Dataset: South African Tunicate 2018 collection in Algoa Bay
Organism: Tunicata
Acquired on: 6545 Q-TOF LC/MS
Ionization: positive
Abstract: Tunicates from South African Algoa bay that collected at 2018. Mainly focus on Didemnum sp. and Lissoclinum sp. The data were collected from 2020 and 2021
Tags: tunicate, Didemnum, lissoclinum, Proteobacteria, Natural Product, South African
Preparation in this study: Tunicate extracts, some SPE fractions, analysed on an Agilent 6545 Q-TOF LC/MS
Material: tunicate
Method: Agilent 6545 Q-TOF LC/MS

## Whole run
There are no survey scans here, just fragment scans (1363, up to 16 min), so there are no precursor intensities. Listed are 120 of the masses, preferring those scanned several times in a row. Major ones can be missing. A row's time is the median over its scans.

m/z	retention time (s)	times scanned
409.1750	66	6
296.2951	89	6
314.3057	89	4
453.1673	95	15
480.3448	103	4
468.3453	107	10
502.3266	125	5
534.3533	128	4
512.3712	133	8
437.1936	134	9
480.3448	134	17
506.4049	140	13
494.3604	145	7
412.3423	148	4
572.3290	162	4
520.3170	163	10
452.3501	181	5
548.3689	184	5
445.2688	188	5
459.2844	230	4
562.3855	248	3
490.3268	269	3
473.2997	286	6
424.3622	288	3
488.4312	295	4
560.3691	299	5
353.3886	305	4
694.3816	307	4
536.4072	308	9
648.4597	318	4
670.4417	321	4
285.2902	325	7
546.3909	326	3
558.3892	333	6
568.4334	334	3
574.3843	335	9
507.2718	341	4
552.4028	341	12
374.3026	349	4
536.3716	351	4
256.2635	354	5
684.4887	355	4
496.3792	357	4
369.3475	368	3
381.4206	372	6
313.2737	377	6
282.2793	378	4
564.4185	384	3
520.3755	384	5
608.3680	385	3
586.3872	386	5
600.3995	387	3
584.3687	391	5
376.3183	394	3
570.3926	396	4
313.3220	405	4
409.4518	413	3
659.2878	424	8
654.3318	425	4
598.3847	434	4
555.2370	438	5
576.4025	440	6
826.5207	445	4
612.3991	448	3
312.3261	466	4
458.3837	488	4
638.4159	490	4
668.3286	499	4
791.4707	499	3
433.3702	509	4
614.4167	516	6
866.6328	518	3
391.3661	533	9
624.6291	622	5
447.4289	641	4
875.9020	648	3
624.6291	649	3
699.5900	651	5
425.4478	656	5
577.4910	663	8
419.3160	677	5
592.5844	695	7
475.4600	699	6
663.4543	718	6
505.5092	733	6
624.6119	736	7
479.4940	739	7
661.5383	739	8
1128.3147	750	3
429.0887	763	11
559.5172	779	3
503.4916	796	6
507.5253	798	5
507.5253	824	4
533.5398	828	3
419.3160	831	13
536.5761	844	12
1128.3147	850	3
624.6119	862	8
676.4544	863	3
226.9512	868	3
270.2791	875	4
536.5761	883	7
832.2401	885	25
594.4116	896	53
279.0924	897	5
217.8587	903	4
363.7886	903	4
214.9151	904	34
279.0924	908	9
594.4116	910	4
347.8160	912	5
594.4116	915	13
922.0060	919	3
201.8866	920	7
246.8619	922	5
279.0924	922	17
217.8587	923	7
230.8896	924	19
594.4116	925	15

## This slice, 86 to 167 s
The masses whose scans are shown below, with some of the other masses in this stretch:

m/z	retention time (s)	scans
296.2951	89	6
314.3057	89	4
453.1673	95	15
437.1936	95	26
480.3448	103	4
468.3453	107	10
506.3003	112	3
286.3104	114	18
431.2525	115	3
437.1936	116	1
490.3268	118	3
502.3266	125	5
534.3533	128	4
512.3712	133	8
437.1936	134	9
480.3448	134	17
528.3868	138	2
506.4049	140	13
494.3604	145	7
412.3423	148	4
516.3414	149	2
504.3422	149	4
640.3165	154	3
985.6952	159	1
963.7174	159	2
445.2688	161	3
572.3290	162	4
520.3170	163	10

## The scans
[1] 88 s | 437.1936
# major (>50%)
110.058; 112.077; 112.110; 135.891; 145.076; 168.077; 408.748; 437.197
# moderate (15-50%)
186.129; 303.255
Small ions: 145.076 C9H9N2+. No confident formula. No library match.

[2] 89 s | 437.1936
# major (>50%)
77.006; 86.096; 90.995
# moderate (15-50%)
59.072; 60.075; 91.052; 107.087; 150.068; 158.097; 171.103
Small ions: 158.097 C11H12N+, 86.096 C5H12N+. No confident formula. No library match.

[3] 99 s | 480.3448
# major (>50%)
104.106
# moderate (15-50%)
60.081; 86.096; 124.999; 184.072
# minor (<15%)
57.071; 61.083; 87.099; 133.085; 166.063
Fragment formulas: 184.072 C5H15NO4P+, 124.999 C2H6O4P+, 104.106 C5H14NO+, 86.096 C5H12N+, 60.081 C3H10N+, 57.071 C4H9+. Ion formula C24H51NO6P+; adduct and structure open. Likely class: Glycerophospholipids.

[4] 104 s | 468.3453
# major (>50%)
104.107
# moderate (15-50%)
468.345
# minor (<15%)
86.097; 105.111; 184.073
Peaks explained: 184.073 C5H15NO4P+, 104.107 C5H14NO+, 86.097 C5H12N+. Probably LPC O-15:0, C23H50NO6P, as [M+H]+.

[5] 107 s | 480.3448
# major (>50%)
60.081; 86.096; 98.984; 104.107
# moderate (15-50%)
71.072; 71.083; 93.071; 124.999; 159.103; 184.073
Peaks explained: 104.107 C5H14NO+, 86.096 C5H12N+, 60.081 C3H10N+. Ion formula C24H51NO6P+; adduct and structure open. Likely class: Glycerophospholipids.

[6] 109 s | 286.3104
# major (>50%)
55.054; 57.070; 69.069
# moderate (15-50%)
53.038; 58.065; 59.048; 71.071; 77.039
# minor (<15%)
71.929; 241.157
Assigned ions: 69.069 C5H9+, 55.054 C4H7+. C18H40NO+; most likely C18H39NO as [M+H]+. No structure assigned.

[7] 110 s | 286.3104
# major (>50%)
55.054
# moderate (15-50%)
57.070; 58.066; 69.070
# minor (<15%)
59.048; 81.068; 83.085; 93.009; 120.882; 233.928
Fragments: 83.085 C6H11+, 69.070 C5H9+, 59.048 C3H7O+, 58.066 C3H8N+, 57.070 C4H9+, 55.054 C4H7+. C18H40NO+; most likely C18H39NO as [M+H]+. No structure assigned.

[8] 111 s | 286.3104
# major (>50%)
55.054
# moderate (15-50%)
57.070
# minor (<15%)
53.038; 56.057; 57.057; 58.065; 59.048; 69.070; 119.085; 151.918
Assigned product ions: 57.070 C4H9+, 55.054 C4H7+. Ion formula C18H40NO+; adduct and structure open.

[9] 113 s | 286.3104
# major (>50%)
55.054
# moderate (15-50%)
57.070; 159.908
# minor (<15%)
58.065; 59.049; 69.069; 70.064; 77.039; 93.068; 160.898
Peaks explained: 57.070 C4H9+, 55.054 C4H7+. C18H40NO+; most likely C18H39NO as [M+H]+. No structure assigned.

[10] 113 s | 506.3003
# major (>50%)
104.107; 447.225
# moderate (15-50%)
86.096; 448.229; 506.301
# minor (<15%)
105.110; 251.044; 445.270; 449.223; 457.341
Appears at about the same time as scan 4, and together they fit one molecule, C23H50NO6P, as [M+H]+ there and [M+K]+ here. So this ion is probably C23H50KNO6P+.

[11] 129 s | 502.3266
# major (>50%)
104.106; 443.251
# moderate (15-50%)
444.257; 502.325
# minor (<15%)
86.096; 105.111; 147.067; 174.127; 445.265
Neutral losses: C3H9N to 443.251. Fragment formulas: 443.251 C21H41NaO6P+, 174.127 C12H16N+, 104.106 C5H14NO+, 86.096 C5H12N+. C24H50NNaO6P+; most likely C24H50NO6P as [M+Na]+. No structure assigned.

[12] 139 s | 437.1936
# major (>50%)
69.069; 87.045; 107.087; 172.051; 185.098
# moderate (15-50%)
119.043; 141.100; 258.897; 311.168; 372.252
Ion formula probably C24H30NaO6+. A better scan would help confirm this. Much of the strong signal is not assigned to this ion.

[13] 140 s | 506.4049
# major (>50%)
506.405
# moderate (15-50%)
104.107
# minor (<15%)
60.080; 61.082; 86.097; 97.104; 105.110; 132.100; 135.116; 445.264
Small ions: 135.116 C10H15+, 104.107 C5H14NO+, 60.080 C3H10N+. Ranked ion formulas (unconfirmed): C27H56NO7+ 0.41. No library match.

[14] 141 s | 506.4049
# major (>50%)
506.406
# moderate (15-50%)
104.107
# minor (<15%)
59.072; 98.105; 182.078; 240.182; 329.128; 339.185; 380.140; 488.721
Small ions: 104.107 C5H14NO+. Ranked ion formulas (unconfirmed): C27H56NO7+ 0.27. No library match.

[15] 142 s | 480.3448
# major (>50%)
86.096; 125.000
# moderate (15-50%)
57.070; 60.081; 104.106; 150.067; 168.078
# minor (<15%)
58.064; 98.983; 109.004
Fragments: 125.000 C2H6O4P+, 104.106 C5H14NO+, 86.096 C5H12N+. C24H51NO6P+; most likely C24H50NO6P as [M+H]+. No structure assigned. Likely class: Glycerophospholipids.

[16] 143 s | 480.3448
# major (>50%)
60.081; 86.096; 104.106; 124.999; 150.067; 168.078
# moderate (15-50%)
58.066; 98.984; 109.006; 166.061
Fragment formulas: 124.999 C2H6O4P+, 86.096 C5H12N+, 60.081 C3H10N+. C24H51NO6P+; most likely C24H50NO6P as [M+H]+. No structure assigned. Likely class: Glycerophospholipids.

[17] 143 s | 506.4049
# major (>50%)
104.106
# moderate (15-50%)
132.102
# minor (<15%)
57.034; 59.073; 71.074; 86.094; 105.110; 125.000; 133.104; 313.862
Small ions: 132.102 C6H14NO2+, 104.106 C5H14NO+. Ranked ion formulas (unconfirmed): C27H56NO7+ 0.38. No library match.

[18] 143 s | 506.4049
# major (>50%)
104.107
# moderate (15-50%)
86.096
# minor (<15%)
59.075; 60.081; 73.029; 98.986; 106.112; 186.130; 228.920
Small ions: 104.107 C5H14NO+, 86.096 C5H12N+, 60.081 C3H10N+. Ranked ion formulas (unconfirmed): C27H56NO7+ 0.37. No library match.

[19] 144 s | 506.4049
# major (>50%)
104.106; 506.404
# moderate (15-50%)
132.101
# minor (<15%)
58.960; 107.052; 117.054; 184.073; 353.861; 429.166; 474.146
Small ions: 117.054 C5H9O3+, 104.106 C5H14NO+. Ranked ion formulas (unconfirmed): C27H56NO7+ 0.45. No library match.

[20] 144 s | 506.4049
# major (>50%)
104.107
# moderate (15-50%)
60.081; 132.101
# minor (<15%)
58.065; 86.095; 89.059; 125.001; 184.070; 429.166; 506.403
Small ions: 104.107 C5H14NO+, 89.059 C4H9O2+, 60.081 C3H10N+, 58.065 C3H8N+. Ranked ion formulas (unconfirmed): C27H56NO7+ 0.55. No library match.

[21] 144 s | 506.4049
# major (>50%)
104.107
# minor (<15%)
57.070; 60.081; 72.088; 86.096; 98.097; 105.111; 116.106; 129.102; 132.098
Small ions: 104.107 C5H14NO+, 98.097 C6H12N+, 86.096 C5H12N+, 60.081 C3H10N+, 57.070 C4H9+. No confident formula. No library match.

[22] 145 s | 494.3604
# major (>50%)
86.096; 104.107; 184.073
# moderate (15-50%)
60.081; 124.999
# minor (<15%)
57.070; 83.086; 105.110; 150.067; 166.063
Fragment formulas: 184.073 C5H15NO4P+, 104.107 C5H14NO+, 86.096 C5H12N+, 60.081 C3H10N+. Probably LPC O-17:1, C25H52NO6P, as [M+H]+.

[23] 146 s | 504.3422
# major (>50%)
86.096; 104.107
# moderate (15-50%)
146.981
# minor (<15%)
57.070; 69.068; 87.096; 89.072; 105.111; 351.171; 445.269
Assigned ions: 445.269 C21H43NaO6P+, 146.981 C2H5NaO4P+, 104.107 C5H14NO+, 86.096 C5H12N+. Probably LPC O-16:0, C24H52NO6P, as [M+Na]+.

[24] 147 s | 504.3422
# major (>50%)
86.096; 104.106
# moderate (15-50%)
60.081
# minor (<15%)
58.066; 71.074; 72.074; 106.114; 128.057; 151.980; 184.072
Fragments: 104.106 C5H14NO+, 86.096 C5H12N+. Probably LPC O-16:0, C24H52NO6P, as [M+Na]+.

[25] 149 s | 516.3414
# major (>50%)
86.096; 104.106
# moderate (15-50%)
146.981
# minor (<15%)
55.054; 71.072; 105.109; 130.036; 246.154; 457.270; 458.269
Appears at about the same time as scan 22, and the two masses fit one molecule, C25H52NO6P, as [M+H]+ there and [M+Na]+ here. Peaks explained: 146.981 C2H5NaO4P+, 104.106 C5H14NO+, 86.096 C5H12N+, 55.054 C4H7+. Tentatively the lipid LPC O-17:1 (C25H52NO6P, [M+Na]+).

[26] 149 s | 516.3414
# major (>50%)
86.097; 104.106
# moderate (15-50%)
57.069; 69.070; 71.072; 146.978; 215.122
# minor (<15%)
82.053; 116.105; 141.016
Comes out with scan 22, and the two masses fit one molecule, C25H52NO6P, as [M+H]+ there and [M+Na]+ here. So this ion is probably C25H52NNaO6P+.

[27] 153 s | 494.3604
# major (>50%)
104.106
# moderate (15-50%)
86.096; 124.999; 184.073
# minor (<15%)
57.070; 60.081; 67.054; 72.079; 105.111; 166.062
Probably LPC O-17:1, C25H52NO6P, as [M+H]+.

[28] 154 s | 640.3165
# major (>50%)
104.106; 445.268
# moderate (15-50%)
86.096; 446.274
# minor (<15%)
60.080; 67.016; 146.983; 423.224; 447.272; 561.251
Small ions: 104.106 C5H14NO+, 86.096 C5H12N+, 60.080 C3H10N+. No confident formula. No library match.

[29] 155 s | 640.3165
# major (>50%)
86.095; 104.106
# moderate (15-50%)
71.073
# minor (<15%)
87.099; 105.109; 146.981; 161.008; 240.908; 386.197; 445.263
Small ions: 104.106 C5H14NO+, 86.095 C5H12N+. No confident formula. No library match.

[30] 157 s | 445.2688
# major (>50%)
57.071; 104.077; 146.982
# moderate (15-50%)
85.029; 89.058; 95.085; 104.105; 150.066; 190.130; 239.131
Small ions: 95.085 C7H11+, 57.071 C4H9+. No confident formula. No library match.

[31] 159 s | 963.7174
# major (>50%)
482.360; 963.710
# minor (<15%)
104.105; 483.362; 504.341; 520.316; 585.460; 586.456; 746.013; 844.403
Probably LPC O-16:0, C24H52NO6P, as [2M+H]+. This ion alone may not settle the call.

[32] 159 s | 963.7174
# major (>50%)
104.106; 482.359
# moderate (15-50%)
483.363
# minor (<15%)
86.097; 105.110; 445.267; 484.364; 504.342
Fragments: 504.342 C26H51NO6P+, 104.106 C5H14NO+, 86.097 C5H12N+. Ion formula probably C48H105N2O12P2+.

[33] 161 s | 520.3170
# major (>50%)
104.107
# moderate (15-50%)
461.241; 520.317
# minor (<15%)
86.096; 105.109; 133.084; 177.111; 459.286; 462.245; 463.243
Appears at about the same time as scan 31, and the two masses fit one molecule, C24H52NO6P, as [2M+H]+ there and [M+K]+ here. Without that clue: Neutral losses: C3H9N to 461.241. Small ions: 104.107 C5H14NO+, 86.096 C5H12N+. No confident formula. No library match. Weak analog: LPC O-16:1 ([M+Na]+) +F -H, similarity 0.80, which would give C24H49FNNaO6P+.

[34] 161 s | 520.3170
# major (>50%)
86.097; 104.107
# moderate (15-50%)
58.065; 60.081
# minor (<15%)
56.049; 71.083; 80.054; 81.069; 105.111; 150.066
Comes out with scan 31, and the two masses fit one molecule, C24H52NO6P, as [2M+H]+ there and [M+K]+ here. Tentatively the lipid LPC O-16:0 (C24H52NO6P, [M+K]+). This ion alone may not settle the call.

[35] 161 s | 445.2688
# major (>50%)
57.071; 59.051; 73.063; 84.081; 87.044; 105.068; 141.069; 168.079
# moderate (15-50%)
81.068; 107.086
Small ions: 141.069 C11H9+, 107.086 C8H11+, 87.044 C4H7O2+, 84.081 C5H10N+. No confident formula. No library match.

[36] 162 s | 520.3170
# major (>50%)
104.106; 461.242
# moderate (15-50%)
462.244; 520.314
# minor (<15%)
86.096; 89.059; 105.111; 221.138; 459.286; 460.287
Comes out with scan 31, and the two masses fit one molecule, C24H52NO6P, as [2M+H]+ there and [M+K]+ here. Neutral losses: C3H9N to 461.242. Probably LPC O-16:0, C24H52NO6P, as [M+K]+. This ion alone may not settle the call.

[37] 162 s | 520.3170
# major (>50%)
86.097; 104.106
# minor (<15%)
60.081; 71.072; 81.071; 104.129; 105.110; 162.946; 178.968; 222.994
Comes out with scan 31, and the two masses fit one molecule, C24H52NO6P, as [2M+H]+ there and [M+K]+ here. Probably LPC O-16:0, C24H52NO6P, as [M+K]+. This ion alone may not settle the call.

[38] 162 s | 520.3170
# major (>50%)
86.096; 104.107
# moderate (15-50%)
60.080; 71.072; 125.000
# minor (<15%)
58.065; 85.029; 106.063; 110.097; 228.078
Comes out with scan 31, and the two masses fit one molecule, C24H52NO6P, as [2M+H]+ there and [M+K]+ here. Probably LPC O-16:0, C24H52NO6P, as [M+K]+. This ion alone may not settle the call.

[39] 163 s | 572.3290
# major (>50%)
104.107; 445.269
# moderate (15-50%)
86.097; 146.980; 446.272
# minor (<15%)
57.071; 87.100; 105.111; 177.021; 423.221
Small ions: 104.107 C5H14NO+, 86.097 C5H12N+. No confident formula. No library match.

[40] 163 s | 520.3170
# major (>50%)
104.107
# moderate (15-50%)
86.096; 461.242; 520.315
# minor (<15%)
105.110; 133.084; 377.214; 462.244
Appears at about the same time as scan 31, and together they fit one molecule, C24H52NO6P, as [2M+H]+ there and [M+K]+ here. Neutral losses: C3H9N to 461.242. Probably LPC O-16:0, C24H52NO6P, as [M+K]+. This ion alone may not settle the call.

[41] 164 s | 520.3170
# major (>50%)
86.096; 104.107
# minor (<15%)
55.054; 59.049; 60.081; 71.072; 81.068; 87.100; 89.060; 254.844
Elutes with scan 31, and together they fit one molecule, C24H52NO6P, as [2M+H]+ there and [M+K]+ here. Probably LPC O-16:0, C24H52NO6P, as [M+K]+. This ion alone may not settle the call.

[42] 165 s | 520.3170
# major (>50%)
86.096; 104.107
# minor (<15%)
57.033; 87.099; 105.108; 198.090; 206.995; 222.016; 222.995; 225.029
Appears at about the same time as scan 31, and the two masses fit one molecule, C24H52NO6P, as [2M+H]+ there and [M+K]+ here. Probably LPC O-16:0, C24H52NO6P, as [M+K]+. This ion alone may not settle the call.

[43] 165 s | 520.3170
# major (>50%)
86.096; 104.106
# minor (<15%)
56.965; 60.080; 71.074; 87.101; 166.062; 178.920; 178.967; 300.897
Comes out with scan 31, and the two masses fit one molecule, C24H52NO6P, as [2M+H]+ there and [M+K]+ here. Probably LPC O-16:0, C24H52NO6P, as [M+K]+. This ion alone may not settle the call.

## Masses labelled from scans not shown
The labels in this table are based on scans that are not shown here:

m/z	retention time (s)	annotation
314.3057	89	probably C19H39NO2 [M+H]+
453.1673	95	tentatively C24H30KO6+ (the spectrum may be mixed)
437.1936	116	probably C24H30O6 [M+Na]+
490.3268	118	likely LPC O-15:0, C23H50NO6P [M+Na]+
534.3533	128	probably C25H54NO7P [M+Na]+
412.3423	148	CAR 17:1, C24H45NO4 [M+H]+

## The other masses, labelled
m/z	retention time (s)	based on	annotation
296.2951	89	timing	probably [M+H-H2O]+ of the molecule that gives 314.3057 (C19H39NO2)
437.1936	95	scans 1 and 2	unknown
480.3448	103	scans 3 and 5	C24H51NO6P+
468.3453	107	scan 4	likely LPC O-15:0, C23H50NO6P [M+H]+
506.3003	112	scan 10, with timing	probably [M+K]+ of the molecule that gives 468.3453 (likely LPC O-15:0)
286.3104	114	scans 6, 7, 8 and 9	probably C18H39NO [M+H]+
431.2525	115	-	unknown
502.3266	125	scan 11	probably C24H50NO6P [M+Na]+
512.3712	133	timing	probably [M+H]+ of the molecule that gives 534.3533 (C25H54NO7P)
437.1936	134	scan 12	tentatively C24H30NaO6+ (the spectrum may be mixed)
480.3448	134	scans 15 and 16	probably C24H50NO6P [M+H]+
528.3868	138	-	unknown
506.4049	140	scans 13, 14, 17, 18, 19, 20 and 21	unknown
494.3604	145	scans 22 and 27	likely LPC O-17:1, C25H52NO6P [M+H]+
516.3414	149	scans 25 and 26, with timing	probably [M+Na]+ of the molecule that gives 494.3604 (likely LPC O-17:1)
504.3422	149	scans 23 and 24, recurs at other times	likely LPC O-16:0, C24H52NO6P [M+Na]+ (perhaps background, or a peak's tail)
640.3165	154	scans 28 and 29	unknown
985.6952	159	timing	probably [2M+Na]+ of the molecule that gives 520.3170 (likely LPC O-16:0)
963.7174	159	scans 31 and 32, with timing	probably [2M+H]+ of the molecule that gives 520.3170 (likely LPC O-16:0)
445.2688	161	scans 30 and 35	unknown
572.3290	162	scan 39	unknown
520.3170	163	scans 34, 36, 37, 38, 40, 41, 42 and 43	likely LPC O-16:0, C24H52NO6P [M+K]+

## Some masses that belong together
- At 89 s, 2 masses probably come from one molecule, C19H39NO2: 314.3057 [M+H]+ and 296.2951 [M+H-H2O]+.
- At 107 s, 2 masses probably come from one molecule, likely LPC O-15:0 (C23H50NO6P): 468.3453 [M+H]+ and 506.3003 [M+K]+.
- At 128 s, 2 masses probably come from one molecule, C25H54NO7P: 534.3533 [M+Na]+ and 512.3712 [M+H]+.
- At 145 s, 2 masses probably come from one molecule, likely LPC O-17:1 (C25H52NO6P): 494.3604 [M+H]+ and 516.3414 [M+Na]+.
- At 163 s, 3 masses probably come from one molecule, likely LPC O-16:0 (C24H52NO6P): 520.3170 [M+K]+, 963.7174 [2M+H]+ and 985.6952 [2M+Na]+.